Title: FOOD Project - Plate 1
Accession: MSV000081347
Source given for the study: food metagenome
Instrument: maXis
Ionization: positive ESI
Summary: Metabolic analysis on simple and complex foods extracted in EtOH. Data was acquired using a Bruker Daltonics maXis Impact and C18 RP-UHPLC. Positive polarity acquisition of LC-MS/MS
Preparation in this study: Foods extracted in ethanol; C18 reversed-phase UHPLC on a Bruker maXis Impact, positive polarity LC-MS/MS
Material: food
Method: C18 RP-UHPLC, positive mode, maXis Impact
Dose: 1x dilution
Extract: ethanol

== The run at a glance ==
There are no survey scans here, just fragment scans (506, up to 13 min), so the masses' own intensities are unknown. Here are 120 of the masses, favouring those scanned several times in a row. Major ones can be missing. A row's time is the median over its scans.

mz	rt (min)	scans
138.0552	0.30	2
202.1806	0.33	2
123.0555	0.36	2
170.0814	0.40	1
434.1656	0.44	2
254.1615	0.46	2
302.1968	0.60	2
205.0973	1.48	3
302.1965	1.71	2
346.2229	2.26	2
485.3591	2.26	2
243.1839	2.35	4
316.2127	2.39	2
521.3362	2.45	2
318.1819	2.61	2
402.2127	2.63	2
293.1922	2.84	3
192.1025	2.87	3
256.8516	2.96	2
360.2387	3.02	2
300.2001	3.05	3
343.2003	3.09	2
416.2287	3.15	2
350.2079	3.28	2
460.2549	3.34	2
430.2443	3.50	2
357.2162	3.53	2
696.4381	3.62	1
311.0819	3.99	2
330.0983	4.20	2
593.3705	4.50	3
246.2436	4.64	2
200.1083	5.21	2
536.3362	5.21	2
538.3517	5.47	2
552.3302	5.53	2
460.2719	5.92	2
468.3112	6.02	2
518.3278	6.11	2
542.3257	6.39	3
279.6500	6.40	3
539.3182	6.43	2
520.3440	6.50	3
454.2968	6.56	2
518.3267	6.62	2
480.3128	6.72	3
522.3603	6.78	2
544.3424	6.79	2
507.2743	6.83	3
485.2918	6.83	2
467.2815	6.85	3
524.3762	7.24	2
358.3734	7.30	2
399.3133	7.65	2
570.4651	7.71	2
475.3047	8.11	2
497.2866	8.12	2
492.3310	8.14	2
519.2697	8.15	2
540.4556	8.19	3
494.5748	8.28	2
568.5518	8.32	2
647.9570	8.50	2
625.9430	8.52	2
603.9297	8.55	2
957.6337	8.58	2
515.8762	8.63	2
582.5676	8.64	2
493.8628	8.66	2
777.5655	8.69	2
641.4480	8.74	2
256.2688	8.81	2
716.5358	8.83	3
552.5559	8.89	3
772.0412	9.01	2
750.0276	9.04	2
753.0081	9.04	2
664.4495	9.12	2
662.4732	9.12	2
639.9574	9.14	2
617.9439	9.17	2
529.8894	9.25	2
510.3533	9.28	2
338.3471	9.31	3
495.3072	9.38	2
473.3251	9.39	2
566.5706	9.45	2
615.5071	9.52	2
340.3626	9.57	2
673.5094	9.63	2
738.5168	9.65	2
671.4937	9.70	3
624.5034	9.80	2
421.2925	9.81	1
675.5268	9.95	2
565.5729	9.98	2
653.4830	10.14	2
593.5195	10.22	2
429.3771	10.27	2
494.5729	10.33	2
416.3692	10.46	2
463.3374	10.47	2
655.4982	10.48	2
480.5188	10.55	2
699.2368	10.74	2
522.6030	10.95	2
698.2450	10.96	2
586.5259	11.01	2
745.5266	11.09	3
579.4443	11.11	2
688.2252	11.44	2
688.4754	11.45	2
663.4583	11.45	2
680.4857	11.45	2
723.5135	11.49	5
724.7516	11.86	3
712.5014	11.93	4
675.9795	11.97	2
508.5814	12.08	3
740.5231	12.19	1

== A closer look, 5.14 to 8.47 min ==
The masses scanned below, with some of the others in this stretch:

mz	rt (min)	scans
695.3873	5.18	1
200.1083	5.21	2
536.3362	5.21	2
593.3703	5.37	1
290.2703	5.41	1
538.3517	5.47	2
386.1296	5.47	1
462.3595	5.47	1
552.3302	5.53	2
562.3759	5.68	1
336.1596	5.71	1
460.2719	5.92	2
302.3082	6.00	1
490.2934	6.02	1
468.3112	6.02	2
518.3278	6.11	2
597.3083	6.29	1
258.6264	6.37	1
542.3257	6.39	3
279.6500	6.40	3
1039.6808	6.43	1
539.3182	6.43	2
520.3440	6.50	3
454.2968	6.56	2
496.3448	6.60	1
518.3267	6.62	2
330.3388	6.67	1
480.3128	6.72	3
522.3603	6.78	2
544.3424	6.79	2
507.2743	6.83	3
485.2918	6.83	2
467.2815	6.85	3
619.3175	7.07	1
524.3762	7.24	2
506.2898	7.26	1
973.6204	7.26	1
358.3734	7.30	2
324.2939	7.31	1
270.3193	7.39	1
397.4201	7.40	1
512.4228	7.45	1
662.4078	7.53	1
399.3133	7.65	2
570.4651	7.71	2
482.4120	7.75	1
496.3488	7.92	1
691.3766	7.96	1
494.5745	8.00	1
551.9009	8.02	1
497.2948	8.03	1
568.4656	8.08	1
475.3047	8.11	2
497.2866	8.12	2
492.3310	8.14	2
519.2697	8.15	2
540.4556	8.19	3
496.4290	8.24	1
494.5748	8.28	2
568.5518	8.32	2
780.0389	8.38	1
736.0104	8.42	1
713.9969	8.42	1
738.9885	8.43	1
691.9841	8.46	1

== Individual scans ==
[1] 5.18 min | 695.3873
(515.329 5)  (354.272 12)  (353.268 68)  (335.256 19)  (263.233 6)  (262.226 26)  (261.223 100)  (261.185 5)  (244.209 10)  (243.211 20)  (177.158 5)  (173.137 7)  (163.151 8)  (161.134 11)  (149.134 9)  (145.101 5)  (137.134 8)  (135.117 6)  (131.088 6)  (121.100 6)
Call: Best formula C39H47FN8O3 as [M+H]+; not identified further.
Peak formulas, by exact mass: m/z 131.088 C7H12FO+ | m/z 137.134 C10H17+ | m/z 145.101 C11H13+ | m/z 163.151 C9H20FO+

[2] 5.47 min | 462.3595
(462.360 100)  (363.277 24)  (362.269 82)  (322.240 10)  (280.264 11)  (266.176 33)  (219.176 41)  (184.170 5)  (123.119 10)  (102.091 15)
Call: Likely formula C28H47NO4 ([M+H]+, ion C28H48NO4+).
Peak formulas, by exact mass: m/z 102.091 C5H12NO+ | m/z 184.170 C11H22NO+ | m/z 219.176 C15H23O+ | m/z 266.176 C15H24NO3+ | m/z 280.264 C18H34NO+ | m/z 322.240 C19H32NO3+ | m/z 362.269 C22H36NO3+ | m/z 462.360 C28H48NO4+ precursor
Structure candidates for C28H47NO4 [M+H]+, most likely first: CC(C)(C)c1cc(CCC(=O)OCCN2C(C)(C)CC(O)CC2(C)C)cc(C(C)(C)C)c1O (in silico), p=18% | CC(C)(C)c1cc(CCC(=O)OC2CC(C)(C)N(CCO)C(C)(C)C2)cc(C(C)(C)C)c1O, p=6% | CCCCc1cc(CCC(=O)OCCN2C(C)(C)CC(O)CC2(C)C)cc(CCCC)c1O, p=5% | not listed, p=71%

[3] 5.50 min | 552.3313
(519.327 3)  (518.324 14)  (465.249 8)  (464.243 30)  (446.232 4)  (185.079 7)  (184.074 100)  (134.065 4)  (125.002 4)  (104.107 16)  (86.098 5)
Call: Likely formula C26H50NO9P ([M+H]+, ion C26H51NO9P+). Class: Glycerophospholipids.
Peak formulas, by exact mass: m/z 86.098 C5H12N+ | m/z 104.107 C5H14NO+ | m/z 464.243 C21H39NO8P+

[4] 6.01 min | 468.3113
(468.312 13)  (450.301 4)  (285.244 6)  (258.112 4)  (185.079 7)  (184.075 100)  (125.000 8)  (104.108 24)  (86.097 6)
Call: lysophosphatidylcholine; LPC 14:0; C22H46NO7P; [M+H]+. Branching and the place of the chain on the backbone are not determined.
Peak formulas, by exact mass: m/z 86.097 C5H12N+ | m/z 104.108 C5H14NO+ | m/z 125.000 C2H6O4P+ | m/z 285.244 C17H33O3+ | m/z 468.312 C22H47NO7P+ precursor

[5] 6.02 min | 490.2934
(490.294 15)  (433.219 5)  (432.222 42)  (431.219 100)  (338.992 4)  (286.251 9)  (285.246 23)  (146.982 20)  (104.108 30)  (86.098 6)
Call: Appears at about the same time as scan 4, and together they fit one molecule, C22H46NO7P, as [M+H]+ there and [M+Na]+ here. C22H46NO7P, [M+Na]+: LPC 14:0 or an isomer (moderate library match).
Peak formulas, by exact mass: m/z 86.098 C5H12N+ | m/z 104.108 C5H14NO+ | m/z 146.982 C2H5NaO4P+ | m/z 431.219 C19H37NaO7P+ | m/z 490.294 C22H46NNaO7P+ precursor

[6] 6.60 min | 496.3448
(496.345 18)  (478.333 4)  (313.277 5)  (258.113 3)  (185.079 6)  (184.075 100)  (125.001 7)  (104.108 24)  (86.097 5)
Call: The ion is C24H51NO7P+. Class: Glycerophospholipids.
Peak formulas, by exact mass: m/z 86.097 C5H12N+ | m/z 104.108 C5H14NO+ | m/z 125.001 C2H6O4P+ | m/z 496.345 C24H51NO7P+ precursor

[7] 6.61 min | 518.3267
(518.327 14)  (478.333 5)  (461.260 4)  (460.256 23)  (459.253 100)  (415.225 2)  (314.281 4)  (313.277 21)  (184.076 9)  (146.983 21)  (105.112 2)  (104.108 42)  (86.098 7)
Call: Tentative: LPC 16:0 (C24H50NO7P, [M+Na]+). The spectrum gives chain length, not branching or attachment site. Compound class: lysophosphatidylcholine.
Peak formulas, by exact mass: m/z 86.098 C5H12N+ | m/z 104.108 C5H14NO+ | m/z 415.225 C19H37NaO6P+ | m/z 459.253 C21H41NaO7P+

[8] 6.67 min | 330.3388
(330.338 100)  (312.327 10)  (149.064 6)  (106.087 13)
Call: The ion is C20H44NO2+. Class: Fatty Acyls. This scan alone may not settle the call.
Peak formulas, by exact mass: m/z 312.327 C20H42NO+ | m/z 330.338 C20H44NO2+ precursor

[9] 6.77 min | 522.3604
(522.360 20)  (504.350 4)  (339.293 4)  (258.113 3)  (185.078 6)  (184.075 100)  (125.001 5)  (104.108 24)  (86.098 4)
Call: LPC 18:1, C26H52NO7P, [M+H]+; lysophosphatidylcholine by its class-specific fragments. Double-bond position and branching are not determined.
Peak formulas, by exact mass: m/z 104.108 C5H14NO+ | m/z 125.001 C2H6O4P+ | m/z 504.350 C26H51NO6P+ | m/z 522.360 C26H53NO7P+ precursor

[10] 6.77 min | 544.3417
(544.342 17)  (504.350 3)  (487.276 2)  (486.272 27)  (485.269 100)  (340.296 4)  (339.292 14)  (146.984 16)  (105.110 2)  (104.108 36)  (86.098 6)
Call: Elutes with scan 9, and the two masses fit one molecule, C26H52NO7P, as [M+H]+ there and [M+Na]+ here. A weak lead: LPC 18:1, C26H52NO7P, [M+Na]+.
Peak formulas, by exact mass: m/z 86.098 C5H12N+ | m/z 104.108 C5H14NO+ | m/z 339.292 C21H39O3+ | m/z 485.269 C23H43NaO7P+

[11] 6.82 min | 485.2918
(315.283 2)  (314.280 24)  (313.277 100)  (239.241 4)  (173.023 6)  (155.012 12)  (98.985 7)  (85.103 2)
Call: Lipid LPG 16:0 (C22H45O9P, [M+H]+), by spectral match. Branching and the place of the chain on the backbone are not determined.
Peak formulas, by exact mass: m/z 313.277 C19H37O3+

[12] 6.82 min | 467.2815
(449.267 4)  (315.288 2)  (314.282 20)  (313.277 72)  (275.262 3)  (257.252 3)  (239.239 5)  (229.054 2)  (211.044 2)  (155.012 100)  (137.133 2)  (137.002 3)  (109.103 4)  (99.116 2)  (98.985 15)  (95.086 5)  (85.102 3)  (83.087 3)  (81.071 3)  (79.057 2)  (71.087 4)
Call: Elutes with scan 11, and together they fit one molecule, C22H45O9P, as [M+H]+ there and [M+H-H2O]+ here. The ion is then C22H44O8P+.
Peak formulas, by exact mass: m/z 95.086 C7H11+ | m/z 98.985 H4O4P+ | m/z 239.239 C16H31O+ | m/z 313.277 C19H37O3+ | m/z 449.267 C22H42O7P+

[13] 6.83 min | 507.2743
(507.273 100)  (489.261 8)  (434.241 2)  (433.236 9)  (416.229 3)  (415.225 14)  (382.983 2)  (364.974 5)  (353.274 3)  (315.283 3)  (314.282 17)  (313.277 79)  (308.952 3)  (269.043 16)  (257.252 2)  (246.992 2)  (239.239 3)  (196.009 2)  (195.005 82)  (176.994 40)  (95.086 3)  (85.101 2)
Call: Comes out with scan 11, and the two masses fit one molecule, C22H45O9P, as [M+H]+ there and [M+Na]+ here. Lipid LPG 16:0 (C22H45O9P, [M+Na]+); chains and positions are not fixed.
Peak formulas, by exact mass: m/z 239.239 C16H31O+ | m/z 313.277 C19H37O3+ | m/z 489.261 C22H43NaO8P+ | m/z 507.273 C22H45NaO9P+ precursor

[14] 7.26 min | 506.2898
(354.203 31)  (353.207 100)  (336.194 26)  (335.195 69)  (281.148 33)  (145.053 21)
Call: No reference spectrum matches. Tentative formulas, best first: C24H45NO8P+, score 0.14.

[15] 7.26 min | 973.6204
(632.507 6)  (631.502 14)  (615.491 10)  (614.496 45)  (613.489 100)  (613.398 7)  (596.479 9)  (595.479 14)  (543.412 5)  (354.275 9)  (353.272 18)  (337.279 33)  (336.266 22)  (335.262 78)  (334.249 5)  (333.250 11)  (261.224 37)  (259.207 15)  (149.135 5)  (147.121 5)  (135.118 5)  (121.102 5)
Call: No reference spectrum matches. No confident formula. Low-mass fragments fit 149.135 C11H17+, 135.118 C10H15+, 121.102 C9H13+.

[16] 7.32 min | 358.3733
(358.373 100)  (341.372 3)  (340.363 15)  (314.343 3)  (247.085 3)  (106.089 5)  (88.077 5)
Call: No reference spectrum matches. No confident formula. Precursor loses H2O to 340.363. Low-mass fragments fit 88.077 C4H10NO+.

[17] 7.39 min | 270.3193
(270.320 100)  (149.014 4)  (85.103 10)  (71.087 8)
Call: The ion is C18H40N+. Class: Organonitrogen compounds.
Peak formulas, by exact mass: m/z 71.087 C5H11+ | m/z 85.103 C6H13+ | m/z 270.320 C18H40N+ precursor

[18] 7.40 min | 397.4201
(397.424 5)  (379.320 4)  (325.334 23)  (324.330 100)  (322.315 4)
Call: Ion formula probably C25H53N2O+.
Peak formulas, by exact mass: m/z 324.330 C21H42NO+
Structure candidates for C25H53N2O [M]+, most likely first: CC[N+](C)(C)CCCNC(=O)CCCCCCCCCCCCCCC(C)C, p=35% | ethyl-dimethyl-[3-(octadecanoylamino)propyl]azanium, CCCCCCCCCCCCCCCCCC(=O)NCCC[N+](C)(C)CC, p=3% | not listed, p=62%

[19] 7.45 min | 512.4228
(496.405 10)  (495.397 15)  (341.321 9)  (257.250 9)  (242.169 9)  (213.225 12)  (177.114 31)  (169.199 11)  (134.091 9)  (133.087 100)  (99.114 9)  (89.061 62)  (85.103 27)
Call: Tentatively Dodecylheptaglycol, CCCCCCCCCCCCOCCOCCOCCOCCOCCOCCOCCO or a related isomer (C26H54O8, [M+NH4]+).
Peak formulas, by exact mass: m/z 85.103 C6H13+ | m/z 89.061 C4H9O2+ | m/z 133.087 C6H13O3+ | m/z 177.114 C8H17O4+ | m/z 257.250 C16H33O2+

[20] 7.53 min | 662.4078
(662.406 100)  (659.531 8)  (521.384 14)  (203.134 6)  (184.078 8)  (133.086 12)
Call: Ion formula probably C33H57N3NaO9+. Another ion of the same compound would help confirm this.
Peak formulas, by exact mass: m/z 184.078 C12H10NO+ | m/z 662.406 C33H57N3NaO9+ precursor

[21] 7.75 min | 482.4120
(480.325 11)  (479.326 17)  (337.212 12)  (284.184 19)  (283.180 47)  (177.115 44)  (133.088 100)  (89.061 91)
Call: The ion is C25H56NO7+. Class: Organooxygen compounds.

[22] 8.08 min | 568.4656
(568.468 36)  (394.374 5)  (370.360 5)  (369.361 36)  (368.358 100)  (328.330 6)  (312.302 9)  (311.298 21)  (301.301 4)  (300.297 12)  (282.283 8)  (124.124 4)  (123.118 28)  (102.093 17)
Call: Likely formula C33H61NO6 ([M+H]+, ion C33H62NO6+).
Peak formulas, by exact mass: m/z 102.093 C5H12NO+ | m/z 123.118 C9H15+ | m/z 282.283 C18H36NO+ | m/z 311.298 C20H39O2+ | m/z 368.358 C23H46NO2+
Structure candidates for C33H61NO6 [M+H]+, most likely first: CCCCCCCCCCCCCCCCCC(=O)OCCN1C(C)(C)CC(OC(=O)CCC(=O)O)CC1(C)C (in silico), p=22% | not listed, p=78%

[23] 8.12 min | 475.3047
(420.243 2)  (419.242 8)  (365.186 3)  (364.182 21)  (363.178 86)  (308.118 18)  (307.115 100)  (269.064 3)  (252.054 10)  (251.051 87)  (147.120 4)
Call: Ion formula probably C28H44O4P+. This scan alone may not settle the call. Some main peaks are unassigned, so the spectrum may be mixed.

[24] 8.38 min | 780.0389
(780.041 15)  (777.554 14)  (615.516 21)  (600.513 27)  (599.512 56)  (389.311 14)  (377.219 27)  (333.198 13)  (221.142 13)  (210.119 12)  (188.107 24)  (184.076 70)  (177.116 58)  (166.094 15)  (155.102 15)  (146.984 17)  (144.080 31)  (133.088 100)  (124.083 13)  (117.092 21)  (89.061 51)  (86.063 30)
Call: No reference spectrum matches. No confident formula. Low-mass fragments fit 89.061 C4H9O2+. Often a marker: 89.061 (polyethylene glycol unit); isomers are possible.

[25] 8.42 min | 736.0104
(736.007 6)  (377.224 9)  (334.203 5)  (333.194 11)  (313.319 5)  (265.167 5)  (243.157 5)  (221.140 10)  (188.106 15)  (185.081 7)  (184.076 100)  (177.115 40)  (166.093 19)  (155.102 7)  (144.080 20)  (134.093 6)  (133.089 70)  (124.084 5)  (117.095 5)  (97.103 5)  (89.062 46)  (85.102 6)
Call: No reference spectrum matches. No confident formula. Low-mass fragments fit 89.062 C4H9O2+, 85.102 C6H13+. Often a marker: 89.062 (polyethylene glycol unit); isomers are possible.

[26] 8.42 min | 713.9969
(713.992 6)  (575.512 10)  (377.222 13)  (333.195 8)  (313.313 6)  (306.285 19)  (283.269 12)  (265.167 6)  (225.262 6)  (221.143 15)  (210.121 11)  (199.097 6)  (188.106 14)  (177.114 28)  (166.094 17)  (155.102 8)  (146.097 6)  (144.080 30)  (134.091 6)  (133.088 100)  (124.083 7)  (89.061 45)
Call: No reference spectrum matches. No confident formula. Low-mass fragments fit 146.097 C10H12N+, 89.061 C4H9O2+. Often a marker: 89.061 (polyethylene glycol unit); isomers are possible.

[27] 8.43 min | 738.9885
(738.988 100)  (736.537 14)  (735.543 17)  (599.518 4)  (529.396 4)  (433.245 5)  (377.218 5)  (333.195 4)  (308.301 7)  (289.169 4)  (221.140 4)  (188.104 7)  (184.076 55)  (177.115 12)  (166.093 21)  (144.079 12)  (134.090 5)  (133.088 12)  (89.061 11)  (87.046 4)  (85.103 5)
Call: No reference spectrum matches. No confident formula. Low-mass fragments fit 89.061 C4H9O2+, 87.046 C4H7O2+, 85.103 C6H13+. Often a marker: 89.061 (polyethylene glycol unit); isomers are possible.

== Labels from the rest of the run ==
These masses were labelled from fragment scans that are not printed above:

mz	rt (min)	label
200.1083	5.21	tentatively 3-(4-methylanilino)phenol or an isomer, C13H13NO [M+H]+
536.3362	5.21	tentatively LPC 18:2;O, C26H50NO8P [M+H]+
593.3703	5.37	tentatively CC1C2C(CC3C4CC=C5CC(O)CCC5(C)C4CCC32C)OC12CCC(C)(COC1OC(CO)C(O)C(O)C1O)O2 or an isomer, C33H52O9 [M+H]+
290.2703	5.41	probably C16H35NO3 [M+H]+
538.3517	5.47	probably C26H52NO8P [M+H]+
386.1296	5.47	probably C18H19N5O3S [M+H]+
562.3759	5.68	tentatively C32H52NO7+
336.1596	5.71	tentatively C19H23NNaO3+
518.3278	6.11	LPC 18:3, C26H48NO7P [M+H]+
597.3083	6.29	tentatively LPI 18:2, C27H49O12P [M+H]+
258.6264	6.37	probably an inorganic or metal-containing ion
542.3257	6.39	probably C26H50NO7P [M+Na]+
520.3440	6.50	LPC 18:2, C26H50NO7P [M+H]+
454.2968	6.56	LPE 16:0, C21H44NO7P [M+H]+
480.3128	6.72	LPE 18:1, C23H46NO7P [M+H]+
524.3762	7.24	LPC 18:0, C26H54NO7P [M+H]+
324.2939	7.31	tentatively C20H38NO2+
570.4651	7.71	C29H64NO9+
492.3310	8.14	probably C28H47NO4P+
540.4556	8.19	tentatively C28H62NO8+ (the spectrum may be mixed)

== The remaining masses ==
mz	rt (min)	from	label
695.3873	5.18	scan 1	probably C39H47FN8O3 [M+H]+
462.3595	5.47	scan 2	probably C28H47NO4 [M+H]+
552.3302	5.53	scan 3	probably C26H50NO9P [M+H]+
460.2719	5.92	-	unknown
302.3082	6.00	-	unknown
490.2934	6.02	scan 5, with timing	probably [M+Na]+ of the molecule that gives 468.3112 (LPC 14:0)
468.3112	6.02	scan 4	LPC 14:0, C22H46NO7P [M+H]+
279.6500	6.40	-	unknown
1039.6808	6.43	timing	probably [2M+H]+ of the molecule that gives 520.3440 (LPC 18:2)
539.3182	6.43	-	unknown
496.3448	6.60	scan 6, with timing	probably [M+H]+ of the molecule that gives 518.3267 (tentatively LPC 16:0 or an isomer)
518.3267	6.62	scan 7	tentatively LPC 16:0 or an isomer, C24H50NO7P [M+Na]+
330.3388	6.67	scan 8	probably C20H44NO2+
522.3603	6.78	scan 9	LPC 18:1, C26H52NO7P [M+H]+
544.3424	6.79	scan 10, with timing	probably [M+Na]+ of the molecule that gives 522.3603 (LPC 18:1)
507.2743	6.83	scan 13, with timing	probably [M+Na]+ of the molecule that gives 485.2918 (putatively LPG 16:0)
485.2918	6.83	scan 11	putatively LPG 16:0, C22H45O9P [M+H]+
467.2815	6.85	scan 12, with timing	probably [M+H-H2O]+ of the molecule that gives 485.2918 (putatively LPG 16:0)
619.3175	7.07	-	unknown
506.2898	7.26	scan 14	unknown
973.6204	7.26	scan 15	unknown
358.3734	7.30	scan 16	unknown
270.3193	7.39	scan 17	C18H40N+
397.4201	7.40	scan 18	tentatively C25H53N2O+
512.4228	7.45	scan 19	tentatively Dodecylheptaglycol or an isomer, C26H54O8 [M+NH4]+, usually a lab contaminant
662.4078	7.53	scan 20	tentatively C33H57N3NaO9+
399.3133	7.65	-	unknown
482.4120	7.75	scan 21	C25H56NO7+
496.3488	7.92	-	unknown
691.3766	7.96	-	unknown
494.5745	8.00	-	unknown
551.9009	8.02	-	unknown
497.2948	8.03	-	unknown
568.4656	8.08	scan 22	probably C33H61NO6 [M+H]+
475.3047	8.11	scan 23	tentatively C28H44O4P+ (the spectrum may be mixed)
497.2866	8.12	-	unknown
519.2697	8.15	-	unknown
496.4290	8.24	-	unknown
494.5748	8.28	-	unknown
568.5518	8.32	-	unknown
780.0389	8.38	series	probably a PEG-type polymer or detergent, in a series 44.026 Da apart in neutral mass
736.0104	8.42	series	probably a PEG-type polymer or detergent, in a series 44.026 Da apart in neutral mass
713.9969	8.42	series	probably a PEG-type polymer or detergent, in a series 44.026 Da apart in neutral mass
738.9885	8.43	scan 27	unknown
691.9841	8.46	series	probably a PEG-type polymer or detergent, in a series 44.026 Da apart in neutral mass

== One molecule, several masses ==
- At 6.02 min, 2 masses probably come from one molecule, LPC 14:0 (C22H46NO7P): 468.3112 [M+H]+ and 490.2934 [M+Na]+.
- At 6.50 min, 2 masses probably come from one molecule, LPC 18:2 (C26H50NO7P): 520.3440 [M+H]+ and 1039.6808 [2M+H]+.
- At 6.62 min, 2 masses probably come from one molecule, tentatively LPC 16:0 or an isomer (C24H50NO7P): 518.3267 [M+Na]+ and 496.3448 [M+H]+.
- At 6.78 min, 2 masses probably come from one molecule, LPC 18:1 (C26H52NO7P): 522.3603 [M+H]+ and 544.3424 [M+Na]+.
- At 6.83 min, 3 masses probably come from one molecule, putatively LPG 16:0 (C22H45O9P): 485.2918 [M+H]+, 507.2743 [M+Na]+ and 467.2815 [M+H-H2O]+.